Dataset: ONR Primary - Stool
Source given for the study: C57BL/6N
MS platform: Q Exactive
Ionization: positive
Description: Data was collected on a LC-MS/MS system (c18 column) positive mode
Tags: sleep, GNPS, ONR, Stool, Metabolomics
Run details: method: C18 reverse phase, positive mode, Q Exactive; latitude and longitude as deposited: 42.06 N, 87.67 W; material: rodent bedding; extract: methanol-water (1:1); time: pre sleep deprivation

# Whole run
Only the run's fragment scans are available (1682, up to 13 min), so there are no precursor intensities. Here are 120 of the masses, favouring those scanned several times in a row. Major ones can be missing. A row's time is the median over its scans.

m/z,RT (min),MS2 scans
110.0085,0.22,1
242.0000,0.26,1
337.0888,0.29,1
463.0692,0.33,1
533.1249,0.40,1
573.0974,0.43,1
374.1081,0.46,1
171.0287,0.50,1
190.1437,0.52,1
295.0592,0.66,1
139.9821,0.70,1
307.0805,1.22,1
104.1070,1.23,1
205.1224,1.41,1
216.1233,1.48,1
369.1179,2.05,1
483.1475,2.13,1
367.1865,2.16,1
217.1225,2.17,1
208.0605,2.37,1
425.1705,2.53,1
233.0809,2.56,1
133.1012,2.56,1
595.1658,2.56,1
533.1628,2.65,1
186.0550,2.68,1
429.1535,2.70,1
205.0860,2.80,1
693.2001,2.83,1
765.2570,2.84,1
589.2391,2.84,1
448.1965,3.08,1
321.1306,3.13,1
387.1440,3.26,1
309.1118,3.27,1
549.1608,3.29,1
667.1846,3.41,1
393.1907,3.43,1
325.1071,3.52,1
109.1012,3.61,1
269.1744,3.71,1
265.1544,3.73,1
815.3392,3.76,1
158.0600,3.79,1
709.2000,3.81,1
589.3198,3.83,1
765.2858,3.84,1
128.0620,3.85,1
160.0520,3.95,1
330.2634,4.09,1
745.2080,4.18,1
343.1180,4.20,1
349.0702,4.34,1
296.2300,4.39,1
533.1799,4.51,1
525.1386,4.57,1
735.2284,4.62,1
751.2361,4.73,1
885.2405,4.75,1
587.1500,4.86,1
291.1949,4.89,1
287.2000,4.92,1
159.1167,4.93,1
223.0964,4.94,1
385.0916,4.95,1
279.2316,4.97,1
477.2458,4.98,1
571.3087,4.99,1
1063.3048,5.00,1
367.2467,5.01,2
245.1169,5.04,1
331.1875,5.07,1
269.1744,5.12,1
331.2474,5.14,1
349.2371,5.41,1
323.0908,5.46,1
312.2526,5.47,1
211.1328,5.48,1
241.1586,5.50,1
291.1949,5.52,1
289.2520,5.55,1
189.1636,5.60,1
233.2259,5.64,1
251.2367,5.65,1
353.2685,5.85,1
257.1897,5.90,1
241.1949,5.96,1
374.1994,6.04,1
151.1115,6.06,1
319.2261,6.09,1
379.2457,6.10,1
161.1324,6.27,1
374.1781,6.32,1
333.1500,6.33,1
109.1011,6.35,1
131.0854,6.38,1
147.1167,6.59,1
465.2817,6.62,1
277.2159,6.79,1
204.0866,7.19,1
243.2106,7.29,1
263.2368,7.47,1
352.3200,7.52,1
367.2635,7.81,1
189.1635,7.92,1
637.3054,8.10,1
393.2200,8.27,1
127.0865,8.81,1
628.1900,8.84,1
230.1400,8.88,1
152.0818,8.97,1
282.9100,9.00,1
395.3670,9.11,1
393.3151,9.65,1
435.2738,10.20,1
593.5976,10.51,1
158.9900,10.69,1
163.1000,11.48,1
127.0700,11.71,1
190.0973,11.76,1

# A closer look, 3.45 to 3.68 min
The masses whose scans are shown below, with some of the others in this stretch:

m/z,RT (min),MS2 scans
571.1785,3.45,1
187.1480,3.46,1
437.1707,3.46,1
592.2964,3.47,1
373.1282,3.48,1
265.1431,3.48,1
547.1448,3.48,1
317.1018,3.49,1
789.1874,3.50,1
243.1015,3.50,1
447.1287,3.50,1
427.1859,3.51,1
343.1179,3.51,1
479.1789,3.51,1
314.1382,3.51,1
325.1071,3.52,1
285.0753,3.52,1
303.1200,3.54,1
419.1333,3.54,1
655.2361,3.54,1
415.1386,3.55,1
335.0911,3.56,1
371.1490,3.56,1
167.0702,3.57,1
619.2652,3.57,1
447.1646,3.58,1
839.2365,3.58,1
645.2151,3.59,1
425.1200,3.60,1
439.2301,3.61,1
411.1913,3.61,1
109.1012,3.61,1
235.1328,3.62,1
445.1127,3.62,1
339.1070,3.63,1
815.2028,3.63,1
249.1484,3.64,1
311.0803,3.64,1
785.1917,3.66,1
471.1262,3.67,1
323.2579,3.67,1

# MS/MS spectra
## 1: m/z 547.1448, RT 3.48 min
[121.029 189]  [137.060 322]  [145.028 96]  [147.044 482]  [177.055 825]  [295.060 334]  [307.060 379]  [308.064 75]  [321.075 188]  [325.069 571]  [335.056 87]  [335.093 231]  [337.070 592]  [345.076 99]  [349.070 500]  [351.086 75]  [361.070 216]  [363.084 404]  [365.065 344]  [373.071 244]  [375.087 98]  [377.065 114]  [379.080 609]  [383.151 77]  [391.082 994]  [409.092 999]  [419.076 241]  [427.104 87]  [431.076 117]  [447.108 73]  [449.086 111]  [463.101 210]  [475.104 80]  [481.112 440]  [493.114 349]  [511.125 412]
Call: The ion is C26H27O13+. (p = 1.00).
Peak formulas, by exact mass:
- m/z 121.029 C7H5O2+
- m/z 137.060 C8H9O2+
- m/z 145.028 C9H5O2+
- m/z 147.044 C9H7O2+
- m/z 177.055 C10H9O3+
- m/z 295.060 C17H11O5+
- m/z 307.060 C18H11O5+
- m/z 321.075 C19H13O5+
- m/z 335.056 C19H11O6+
- m/z 337.070 C19H13O6+
- m/z 349.070 C20H13O6+
- m/z 351.086 C20H15O6+
- m/z 365.065 C20H13O7+
- m/z 379.080 C21H15O7+
- m/z 409.092 C22H17O8+
- m/z 419.076 C23H15O8+
- m/z 427.104 C22H19O9+
- m/z 431.076 C24H15O8+
- m/z 447.108 C25H19O8+
- m/z 449.086 C24H17O9+
- m/z 463.101 C25H19O9+
- m/z 481.112 C25H21O10+
- m/z 493.114 C26H21O10+ (loss of 3 H2O)
- m/z 511.125 C26H23O11+ (loss of 2 H2O)

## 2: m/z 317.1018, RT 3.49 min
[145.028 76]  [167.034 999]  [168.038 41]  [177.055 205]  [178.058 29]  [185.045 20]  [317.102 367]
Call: Ion C17H17O6+, likely [M+H]+ of C17H16O6; structure open. (p = 1.00).
Peak formulas, by exact mass:
- m/z 145.028 C9H5O2+
- m/z 167.034 C8H7O4+
- m/z 177.055 C10H9O3+
- m/z 317.102 precursor
Structure candidates for C17H16O6 [M+H]+, most likely first:
- COc1cc(O)c(C(=O)C=Cc2ccc(O)c(OC)c2)c(O)c1 0.10
- Eriodictyol 7,3'-dimethyl ether, COc1cc(O)c2c(c1)OC(c1ccc(O)c(OC)c1)CC2=O 0.08
- other 0.82

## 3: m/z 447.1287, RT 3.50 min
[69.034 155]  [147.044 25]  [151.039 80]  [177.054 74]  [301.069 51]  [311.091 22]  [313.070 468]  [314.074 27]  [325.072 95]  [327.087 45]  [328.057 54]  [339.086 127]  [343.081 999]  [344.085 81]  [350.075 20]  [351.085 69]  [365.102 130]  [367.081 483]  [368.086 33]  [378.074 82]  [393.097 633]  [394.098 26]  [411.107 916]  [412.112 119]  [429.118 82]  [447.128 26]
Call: The ion is C22H23O10+. (p = 1.00).
Peak formulas, by exact mass:
- m/z 69.034 C4H5O+
- m/z 151.039 C8H7O3+
- m/z 177.054 C10H9O3+
- m/z 313.070 C17H13O6+
- m/z 325.072 C18H13O6+
- m/z 327.087 C18H15O6+
- m/z 339.086 C19H15O6+
- m/z 343.081 C18H15O7+
- m/z 351.085 C20H15O6+
- m/z 365.102 C21H17O6+
- m/z 367.081 C20H15O7+
- m/z 393.097 C22H17O7+ (loss of 3 H2O)
- m/z 411.107 C22H19O8+ (loss of 2 H2O)
- m/z 429.118 C22H21O9+ (loss of H2O)
- m/z 447.128 precursor

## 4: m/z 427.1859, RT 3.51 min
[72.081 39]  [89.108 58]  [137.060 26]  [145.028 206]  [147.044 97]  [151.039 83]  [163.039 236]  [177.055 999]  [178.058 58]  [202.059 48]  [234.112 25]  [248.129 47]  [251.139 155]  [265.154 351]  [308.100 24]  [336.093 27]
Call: Ion C23H27N2O6+, likely [M+H]+ of C23H26N2O6; structure open. (p = 0.99).
Peak formulas, by exact mass:
- m/z 89.108 C4H13N2+
- m/z 145.028 C9H5O2+
- m/z 147.044 C9H7O2+
- m/z 151.039 C8H7O3+
- m/z 163.039 C9H7O3+
- m/z 177.055 C10H9O3+
- m/z 251.139 C13H19N2O3+
- m/z 265.154 C14H21N2O3+
Structure candidates for C23H26N2O6 [M+H]+, most likely first:
- COc1cc(C=CC(=O)NCCCCNC(=O)C=Cc2ccc(O)c(O)c2)ccc1O (in silico) 0.20
- other 0.80

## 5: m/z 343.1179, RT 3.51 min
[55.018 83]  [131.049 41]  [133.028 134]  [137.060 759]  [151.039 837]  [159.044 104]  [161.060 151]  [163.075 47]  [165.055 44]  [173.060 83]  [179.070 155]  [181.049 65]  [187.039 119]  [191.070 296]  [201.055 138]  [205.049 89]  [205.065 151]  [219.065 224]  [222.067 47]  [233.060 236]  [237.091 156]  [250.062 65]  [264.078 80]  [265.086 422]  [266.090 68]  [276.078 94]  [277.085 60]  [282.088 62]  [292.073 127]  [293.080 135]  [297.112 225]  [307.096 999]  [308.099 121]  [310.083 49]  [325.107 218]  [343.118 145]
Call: The ion is C19H19O6+. (p = 0.95).
Peak formulas, by exact mass:
- m/z 55.018 C3H3O+
- m/z 131.049 C9H7O+
- m/z 133.028 C8H5O2+
- m/z 137.060 C8H9O2+
- m/z 151.039 C8H7O3+
- m/z 159.044 C10H7O2+
- m/z 161.060 C10H9O2+
- m/z 163.075 C10H11O2+
- m/z 165.055 C9H9O3+
- m/z 173.060 C11H9O2+
- m/z 179.070 C10H11O3+
- m/z 181.049 C9H9O4+
- m/z 187.039 C11H7O3+
- m/z 191.070 C11H11O3+
- m/z 201.055 C12H9O3+
- m/z 205.049 C11H9O4+
- m/z 205.065 C15H9O+
- m/z 219.065 C12H11O4+
- m/z 233.060 C16H9O2+
- m/z 237.091 C16H13O2+
- m/z 265.086 C17H13O3+ (loss of C2H6O3)
- m/z 277.085 C18H13O3+
- m/z 292.073 C18H12O4+•
- m/z 293.080 C18H13O4+
- m/z 297.112 C18H17O4+ (loss of CH2O2)
- m/z 307.096 C19H15O4+ (loss of 2 H2O)
- m/z 325.107 C19H17O5+ (loss of H2O)
- m/z 343.118 precursor

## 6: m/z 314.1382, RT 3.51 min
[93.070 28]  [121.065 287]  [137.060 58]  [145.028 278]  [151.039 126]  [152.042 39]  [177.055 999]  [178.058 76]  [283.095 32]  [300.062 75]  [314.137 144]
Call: The ion is C18H20NO4+. (p = 1.00).
Peak formulas, by exact mass:
- m/z 121.065 C8H9O+
- m/z 137.060 C8H9O2+
- m/z 145.028 C9H5O2+
- m/z 151.039 C8H7O3+
- m/z 177.055 C10H9O3+
- m/z 314.137 precursor

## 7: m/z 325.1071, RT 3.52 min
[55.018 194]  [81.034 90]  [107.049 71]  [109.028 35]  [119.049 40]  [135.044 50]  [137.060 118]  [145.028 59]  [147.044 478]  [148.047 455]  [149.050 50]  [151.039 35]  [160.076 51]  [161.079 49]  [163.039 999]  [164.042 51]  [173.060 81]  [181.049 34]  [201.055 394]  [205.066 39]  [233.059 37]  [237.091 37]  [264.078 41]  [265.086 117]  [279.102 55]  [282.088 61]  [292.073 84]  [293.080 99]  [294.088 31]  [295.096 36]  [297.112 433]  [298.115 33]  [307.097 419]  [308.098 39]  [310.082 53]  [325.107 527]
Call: The ion is C19H17O5+. (p = 0.99).
Peak formulas, by exact mass:
- m/z 55.018 C3H3O+
- m/z 81.034 C5H5O+
- m/z 107.049 C7H7O+
- m/z 135.044 C8H7O2+
- m/z 137.060 C8H9O2+
- m/z 145.028 C9H5O2+
- m/z 147.044 C9H7O2+
- m/z 163.039 C9H7O3+
- m/z 173.060 C11H9O2+
- m/z 201.055 C12H9O3+
- m/z 265.086 C17H13O3+ (loss of C2H4O2)
- m/z 279.102 C18H15O3+ (loss of CH2O2)
- m/z 293.080 C18H13O4+ (loss of CH4O)
- m/z 297.112 C18H17O4+ (loss of CO)
- m/z 307.097 C19H15O4+ (loss of H2O)
- m/z 325.107 precursor

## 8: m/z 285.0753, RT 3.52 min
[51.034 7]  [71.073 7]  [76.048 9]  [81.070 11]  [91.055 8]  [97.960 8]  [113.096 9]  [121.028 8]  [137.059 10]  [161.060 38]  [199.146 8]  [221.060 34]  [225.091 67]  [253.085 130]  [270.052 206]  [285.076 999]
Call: Ion C16H13O5+, likely [M+H]+ of C16H12O5; structure open. (p = 0.87).
Peak formulas, by exact mass:
- m/z 137.059 C8H9O2+
- m/z 161.060 C10H9O2+
- m/z 221.060 C15H9O2+ (loss of CH2O2 + H2O)
- m/z 270.052 C15H10O5+•
- m/z 285.076 precursor

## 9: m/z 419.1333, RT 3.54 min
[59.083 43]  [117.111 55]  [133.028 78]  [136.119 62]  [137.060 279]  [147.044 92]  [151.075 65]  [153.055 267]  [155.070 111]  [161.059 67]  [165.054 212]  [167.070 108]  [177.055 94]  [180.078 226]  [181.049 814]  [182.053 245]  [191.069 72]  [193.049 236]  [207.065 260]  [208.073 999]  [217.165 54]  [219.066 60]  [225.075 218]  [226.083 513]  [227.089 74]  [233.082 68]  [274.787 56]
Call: Ion C21H23O9+, likely [M+H]+ of C21H22O9; structure open. (p = 0.97).
Peak formulas, by exact mass:
- m/z 133.028 C8H5O2+
- m/z 137.060 C8H9O2+
- m/z 147.044 C9H7O2+
- m/z 151.075 C9H11O2+
- m/z 153.055 C8H9O3+
- m/z 155.070 C8H11O3+
- m/z 161.059 C10H9O2+
- m/z 165.054 C9H9O3+
- m/z 167.070 C9H11O3+
- m/z 177.055 C10H9O3+
- m/z 180.078 C10H12O3+•
- m/z 181.049 C9H9O4+
- m/z 193.049 C10H9O4+
- m/z 207.065 C11H11O4+
- m/z 208.073 C11H12O4+•
- m/z 219.066 C12H11O4+
- m/z 225.075 C11H13O5+
- m/z 226.083 C11H14O5+•
Structure candidates for C21H22O9 [M+H]+, most likely first:
- COc1cc(C=CC(=O)O)ccc1OC(CO)C(=O)c1cc(OC)c(O)c(OC)c1 (in silico) 0.15
- other 0.85

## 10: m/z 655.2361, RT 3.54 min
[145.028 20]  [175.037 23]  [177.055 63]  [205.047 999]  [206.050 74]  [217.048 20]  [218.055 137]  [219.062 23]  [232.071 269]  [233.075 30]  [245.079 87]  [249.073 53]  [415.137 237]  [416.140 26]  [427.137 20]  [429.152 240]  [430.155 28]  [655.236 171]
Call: Ion C32H40NaO13+, likely [M+Na]+ of C32H40O13; structure open. (p = 0.98).
Peak formulas, by exact mass:
- m/z 177.055 C10H9O3+
- m/z 205.047 C9H10NaO4+
- m/z 218.055 C10H11NaO4+•
- m/z 232.071 C11H13NaO4+•
- m/z 245.079 C12H14NaO4+
- m/z 249.073 C11H14NaO5+
- m/z 415.137 C20H24NaO8+
- m/z 429.152 C21H26NaO8+
- m/z 655.236 precursor
Structure candidates for C32H40O13 [M+Na]+, most likely first:
- COc1cc(C(O)C(CO)Oc2c(OC)cc(C(O)C(CO)Oc3c(OC)cc(C=CCO)cc3OC)cc2OC)ccc1O (in silico) 0.08
- COc1cc(C(O)C(CO)Oc2c(OC)cc(C=CCO)cc2OC)ccc1OC(CO)C(O)c1cc(OC)c(O)c(OC)c1 (in silico) 0.03
- other 0.89

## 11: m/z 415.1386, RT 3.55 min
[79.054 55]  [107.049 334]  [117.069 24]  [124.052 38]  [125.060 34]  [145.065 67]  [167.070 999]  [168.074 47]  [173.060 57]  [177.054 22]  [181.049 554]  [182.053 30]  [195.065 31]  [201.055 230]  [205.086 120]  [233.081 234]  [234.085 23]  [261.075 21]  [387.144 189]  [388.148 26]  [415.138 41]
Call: The ion is C22H23O8+. (p = 0.99).
Peak formulas, by exact mass:
- m/z 79.054 C6H7+
- m/z 107.049 C7H7O+
- m/z 145.065 C10H9O+
- m/z 167.070 C9H11O3+
- m/z 173.060 C11H9O2+
- m/z 181.049 C9H9O4+
- m/z 201.055 C12H9O3+
- m/z 205.086 C12H13O3+
- m/z 233.081 C13H13O4+
- m/z 387.144 C21H23O7+ (loss of CO)
- m/z 415.138 precursor

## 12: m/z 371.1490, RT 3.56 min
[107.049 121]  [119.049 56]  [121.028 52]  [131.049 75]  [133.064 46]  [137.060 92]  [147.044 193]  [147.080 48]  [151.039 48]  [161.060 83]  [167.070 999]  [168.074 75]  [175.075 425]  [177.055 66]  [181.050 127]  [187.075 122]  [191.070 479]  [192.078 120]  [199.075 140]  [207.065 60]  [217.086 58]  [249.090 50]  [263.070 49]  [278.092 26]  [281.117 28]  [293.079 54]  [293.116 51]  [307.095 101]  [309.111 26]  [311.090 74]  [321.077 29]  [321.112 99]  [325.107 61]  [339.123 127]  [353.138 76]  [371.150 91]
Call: The ion is C21H23O6+. (p = 0.99).
Peak formulas, by exact mass:
- m/z 107.049 C7H7O+
- m/z 119.049 C8H7O+
- m/z 121.028 C7H5O2+
- m/z 131.049 C9H7O+
- m/z 133.064 C9H9O+
- m/z 137.060 C8H9O2+
- m/z 147.044 C9H7O2+
- m/z 147.080 C10H11O+
- m/z 151.039 C8H7O3+
- m/z 161.060 C10H9O2+
- m/z 167.070 C9H11O3+
- m/z 175.075 C11H11O2+
- m/z 177.055 C10H9O3+
- m/z 181.050 C9H9O4+
- m/z 187.075 C12H11O2+
- m/z 191.070 C11H11O3+
- m/z 192.078 C11H12O3+•
- m/z 199.075 C13H11O2+
- m/z 207.065 C11H11O4+
- m/z 217.086 C13H13O3+
- m/z 293.116 C19H17O3+ (loss of C2H6O3)
- m/z 311.090 C18H15O5+ (loss of C3H8O)
- m/z 321.112 C20H17O4+
- m/z 325.107 C19H17O5+ (loss of C2H6O)
- m/z 339.123 C20H19O5+ (loss of CH4O)
- m/z 353.138 C21H21O5+ (loss of H2O)
- m/z 371.150 precursor

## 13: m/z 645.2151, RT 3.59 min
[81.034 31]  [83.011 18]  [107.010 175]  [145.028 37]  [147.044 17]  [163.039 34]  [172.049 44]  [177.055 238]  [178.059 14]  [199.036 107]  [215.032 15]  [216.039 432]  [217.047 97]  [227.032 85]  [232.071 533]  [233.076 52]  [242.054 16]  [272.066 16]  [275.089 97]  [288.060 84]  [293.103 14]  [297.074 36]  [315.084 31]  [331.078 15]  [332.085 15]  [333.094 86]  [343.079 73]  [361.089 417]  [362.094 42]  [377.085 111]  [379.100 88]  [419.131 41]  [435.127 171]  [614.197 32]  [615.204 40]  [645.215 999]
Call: Ion C30H38NaO14+, likely [M+Na]+ of C30H38O14; structure open. (p = 1.00).
Peak formulas, by exact mass:
- m/z 81.034 C5H5O+
- m/z 107.010 C4H4NaO2+
- m/z 145.028 C9H5O2+
- m/z 163.039 C9H7O3+
- m/z 177.055 C10H9O3+
- m/z 199.036 C10H8NaO3+
- m/z 216.039 C10H9NaO4+•
- m/z 217.047 C10H10NaO4+
- m/z 227.032 C11H8NaO4+
- m/z 232.071 C11H13NaO4+•
- m/z 275.089 C13H16NaO5+
- m/z 288.060 C13H13NaO6+•
- m/z 297.074 C15H14NaO5+
- m/z 315.084 C15H16NaO6+
- m/z 333.094 C15H18NaO7+
- m/z 343.079 C16H16NaO7+
- m/z 361.089 C16H18NaO8+
- m/z 377.085 C16H18NaO9+
- m/z 379.100 C16H20NaO9+
- m/z 419.131 C19H24NaO9+
- m/z 435.127 C19H24NaO10+
- m/z 615.204 C29H36NaO13+ (loss of CH2O)
- m/z 645.215 precursor

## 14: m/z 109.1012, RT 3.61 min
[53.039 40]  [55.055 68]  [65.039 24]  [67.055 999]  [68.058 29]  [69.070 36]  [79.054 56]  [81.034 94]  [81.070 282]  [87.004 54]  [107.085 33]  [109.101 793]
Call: The ion is C8H13+. Possibly formed in the source. (p = 1.00).
Peak formulas, by exact mass:
- m/z 53.039 C4H5+ (loss of C4H8)
- m/z 55.055 C4H7+ (loss of C4H6)
- m/z 67.055 C5H7+ (loss of C3H6)
- m/z 79.054 C6H7+ (loss of C2H6)
- m/z 81.070 C6H9+ (loss of C2H4)
- m/z 109.101 precursor

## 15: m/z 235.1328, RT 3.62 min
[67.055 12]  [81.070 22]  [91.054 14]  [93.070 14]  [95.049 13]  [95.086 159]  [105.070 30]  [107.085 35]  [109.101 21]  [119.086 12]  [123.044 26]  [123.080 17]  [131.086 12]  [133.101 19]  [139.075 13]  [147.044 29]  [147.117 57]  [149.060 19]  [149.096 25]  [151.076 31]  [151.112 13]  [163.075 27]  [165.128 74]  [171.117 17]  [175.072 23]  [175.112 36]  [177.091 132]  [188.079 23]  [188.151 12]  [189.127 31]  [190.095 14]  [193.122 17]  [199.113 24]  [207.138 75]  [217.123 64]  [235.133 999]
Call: The ion is C14H19O3+. (p = 0.99).
Peak formulas, by exact mass:
- m/z 67.055 C5H7+
- m/z 81.070 C6H9+
- m/z 91.054 C7H7+
- m/z 93.070 C7H9+
- m/z 95.049 C6H7O+
- m/z 95.086 C7H11+
- m/z 105.070 C8H9+
- m/z 107.085 C8H11+
- m/z 109.101 C8H13+
- m/z 119.086 C9H11+
- m/z 123.044 C7H7O2+
- m/z 123.080 C8H11O+
- m/z 131.086 C10H11+
- m/z 133.101 C10H13+
- m/z 139.075 C8H11O2+ (loss of C6H8O)
- m/z 147.044 C9H7O2+ (loss of C5H12O)
- m/z 147.117 C11H15+ (loss of C3H4O3)
- m/z 149.060 C9H9O2+ (loss of C5H10O)
- m/z 149.096 C10H13O+ (loss of C4H6O2)
- m/z 151.076 C9H11O2+ (loss of C5H8O)
- m/z 151.112 C10H15O+ (loss of C4H4O2)
- m/z 163.075 C10H11O2+ (loss of C4H8O)
- m/z 165.128 C11H17O+ (loss of C3H2O2)
- m/z 171.117 C13H15+ (loss of CH2O2 + H2O)
- m/z 175.112 C12H15O+ (loss of C2H4O2)
- m/z 177.091 C11H13O2+ (loss of C3H6O)
- m/z 189.127 C13H17O+ (loss of CH2O2)
- m/z 193.122 C12H17O2+ (loss of C2H2O)
- m/z 199.113 C14H15O+ (loss of 2 H2O)
- m/z 207.138 C13H19O2+ (loss of CO)
- m/z 217.123 C14H17O2+ (loss of H2O)
- m/z 235.133 precursor

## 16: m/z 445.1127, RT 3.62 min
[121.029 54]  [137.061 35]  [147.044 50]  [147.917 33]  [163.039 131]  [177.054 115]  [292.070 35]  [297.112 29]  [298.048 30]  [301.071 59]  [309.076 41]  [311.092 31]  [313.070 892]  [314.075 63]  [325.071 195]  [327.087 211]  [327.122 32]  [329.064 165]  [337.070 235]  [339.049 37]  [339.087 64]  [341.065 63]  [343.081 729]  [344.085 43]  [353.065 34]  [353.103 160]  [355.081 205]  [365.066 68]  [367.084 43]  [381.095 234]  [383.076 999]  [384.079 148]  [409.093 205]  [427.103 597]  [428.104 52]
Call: The ion is C22H21O10+. (p = 1.00).
Peak formulas, by exact mass:
- m/z 121.029 C7H5O2+
- m/z 147.044 C9H7O2+
- m/z 163.039 C9H7O3+
- m/z 177.054 C10H9O3+
- m/z 301.071 C16H13O6+
- m/z 309.076 C18H13O5+
- m/z 313.070 C17H13O6+
- m/z 325.071 C18H13O6+
- m/z 327.087 C18H15O6+
- m/z 329.064 C17H13O7+
- m/z 337.070 C19H13O6+
- m/z 339.087 C19H15O6+
- m/z 341.065 C18H13O7+
- m/z 343.081 C18H15O7+
- m/z 353.103 C20H17O6+ (loss of C2H4O4)
- m/z 355.081 C19H15O7+ (loss of C3H6O3)
- m/z 365.066 C20H13O7+
- m/z 381.095 C21H17O7+ (loss of CH2O2 + H2O)
- m/z 383.076 C20H15O8+ (loss of C2H6O2)
- m/z 409.093 C22H17O8+ (loss of 2 H2O)
- m/z 427.103 C22H19O9+ (loss of H2O)

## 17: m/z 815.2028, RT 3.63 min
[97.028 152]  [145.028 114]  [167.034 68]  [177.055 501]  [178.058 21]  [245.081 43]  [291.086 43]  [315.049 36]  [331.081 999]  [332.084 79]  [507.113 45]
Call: Level 3: C38H38O20 | [M+H]+ | COc1cc(-c2cc(=O)c3c(O)cc(OC4OC(C(=O)O)C(O)C(O)C4OC4OC(COC(=O)C=Cc5ccc(O)cc5)C(O)C(O)C4O)cc3o2)cc(OC)c1O or isomer.
Peak formulas, by exact mass:
- m/z 177.055 C10H9O3+
- m/z 245.081 C14H13O4+
- m/z 291.086 C15H15O6+
- m/z 315.049 C16H11O7+
- m/z 331.081 C17H15O7+
- m/z 507.113 C23H23O13+

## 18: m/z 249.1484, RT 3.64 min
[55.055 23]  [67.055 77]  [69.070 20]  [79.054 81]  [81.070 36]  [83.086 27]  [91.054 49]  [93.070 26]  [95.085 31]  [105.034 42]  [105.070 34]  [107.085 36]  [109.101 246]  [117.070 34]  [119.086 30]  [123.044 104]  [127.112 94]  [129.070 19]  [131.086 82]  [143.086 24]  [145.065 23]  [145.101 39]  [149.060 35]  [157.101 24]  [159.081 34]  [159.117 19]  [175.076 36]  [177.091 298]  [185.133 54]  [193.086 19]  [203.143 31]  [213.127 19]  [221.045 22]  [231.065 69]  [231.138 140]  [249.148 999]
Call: The ion is C15H21O3+. (p = 1.00).
Peak formulas, by exact mass:
- m/z 55.055 C4H7+
- m/z 67.055 C5H7+
- m/z 69.070 C5H9+
- m/z 79.054 C6H7+
- m/z 81.070 C6H9+
- m/z 83.086 C6H11+
- m/z 91.054 C7H7+
- m/z 93.070 C7H9+
- m/z 95.085 C7H11+
- m/z 105.034 C7H5O+
- m/z 105.070 C8H9+
- m/z 107.085 C8H11+
- m/z 109.101 C8H13+
- m/z 117.070 C9H9+
- m/z 119.086 C9H11+
- m/z 123.044 C7H7O2+
- m/z 127.112 C8H15O+
- m/z 129.070 C10H9+
- m/z 131.086 C10H11+
- m/z 143.086 C11H11+
- m/z 145.065 C10H9O+
- m/z 145.101 C11H13+
- m/z 149.060 C9H9O2+
- m/z 157.101 C12H13+ (loss of C3H8O3)
- m/z 159.081 C11H11O+ (loss of C4H10O2)
- m/z 159.117 C12H15+ (loss of C3H6O3)
- m/z 175.076 C11H11O2+ (loss of C4H10O)
- m/z 177.091 C11H13O2+ (loss of C4H8O)
- m/z 185.133 C14H17+ (loss of CH2O2 + H2O)
- m/z 193.086 C11H13O3+ (loss of C4H8)
- m/z 203.143 C14H19O+ (loss of CH2O2)
- m/z 213.127 C15H17O+ (loss of 2 H2O)
- m/z 231.138 C15H19O2+ (loss of H2O)
- m/z 249.148 precursor

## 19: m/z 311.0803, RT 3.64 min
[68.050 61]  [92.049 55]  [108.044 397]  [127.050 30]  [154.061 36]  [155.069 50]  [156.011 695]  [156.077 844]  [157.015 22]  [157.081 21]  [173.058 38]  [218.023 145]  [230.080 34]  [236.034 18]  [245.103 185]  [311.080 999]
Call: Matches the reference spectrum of Sulfadimethoxine. Formula C12H14N4O4S, ion [M+H]+, structure COc1cc(NS(=O)(=O)c2ccc(N)cc2)nc(OC)n1. Alternative with the same formula: Sulfadoxine (COc1ncnc(NS(=O)(=O)c2ccc(N)cc2)c1OC).
Peak formulas, by exact mass:
- m/z 92.049 C6H6N+
- m/z 108.044 C6H6NO+
- m/z 127.050 C5H7N2O2+
- m/z 154.061 C6H8N3O2+
- m/z 156.011 C6H6NO2S+
- m/z 156.077 C6H10N3O2+
- m/z 218.023 C6H8N3O4S+ (loss of C6H7N)
- m/z 245.103 C12H13N4O2+ (loss of H2O2S)
- m/z 311.080 precursor

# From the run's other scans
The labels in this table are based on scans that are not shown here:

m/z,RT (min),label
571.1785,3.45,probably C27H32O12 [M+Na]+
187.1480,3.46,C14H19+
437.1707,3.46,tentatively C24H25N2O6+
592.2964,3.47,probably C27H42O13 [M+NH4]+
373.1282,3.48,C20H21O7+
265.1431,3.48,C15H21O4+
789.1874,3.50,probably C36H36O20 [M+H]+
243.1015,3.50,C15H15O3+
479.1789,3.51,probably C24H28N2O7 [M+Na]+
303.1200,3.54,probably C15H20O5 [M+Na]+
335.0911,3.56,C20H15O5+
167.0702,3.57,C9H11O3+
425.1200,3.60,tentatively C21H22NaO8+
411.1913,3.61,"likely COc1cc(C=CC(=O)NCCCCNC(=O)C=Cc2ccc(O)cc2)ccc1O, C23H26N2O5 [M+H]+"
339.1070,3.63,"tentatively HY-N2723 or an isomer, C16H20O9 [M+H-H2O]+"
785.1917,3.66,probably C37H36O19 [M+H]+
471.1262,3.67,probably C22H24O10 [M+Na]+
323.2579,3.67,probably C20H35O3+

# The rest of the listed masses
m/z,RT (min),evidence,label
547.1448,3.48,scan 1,C26H27O13+
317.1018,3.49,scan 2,probably C17H16O6 [M+H]+
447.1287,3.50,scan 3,C22H23O10+
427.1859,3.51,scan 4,probably C23H26N2O6 [M+H]+
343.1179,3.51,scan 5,C19H19O6+
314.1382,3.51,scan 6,C18H20NO4+
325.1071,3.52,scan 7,C19H17O5+
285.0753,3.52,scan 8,probably C16H12O5 [M+H]+
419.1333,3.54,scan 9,probably C21H22O9 [M+H]+
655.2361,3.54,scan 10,probably C32H40O13 [M+Na]+
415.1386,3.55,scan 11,C22H23O8+
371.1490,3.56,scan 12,C21H23O6+
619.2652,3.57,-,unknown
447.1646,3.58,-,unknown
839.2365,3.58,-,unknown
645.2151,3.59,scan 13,probably C30H38O14 [M+Na]+
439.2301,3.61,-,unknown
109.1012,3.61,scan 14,C8H13+
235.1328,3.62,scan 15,C14H19O3+
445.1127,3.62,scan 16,C22H21O10+
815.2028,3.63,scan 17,"tentatively COc1cc(-c2cc(=O)c3c(O)cc(OC4OC(C(=O)O)C(O)C(O)C4OC4OC(COC(=O)C=Cc5ccc(O)cc5)C(O)C(O)C4O)cc3o2)cc(OC)c1O or an isomer, C38H38O20 [M+H]+"
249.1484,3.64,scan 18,C15H21O3+
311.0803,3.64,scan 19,"putatively Sulfadimethoxine or an isomer, C12H14N4O4S [M+H]+, often an added standard"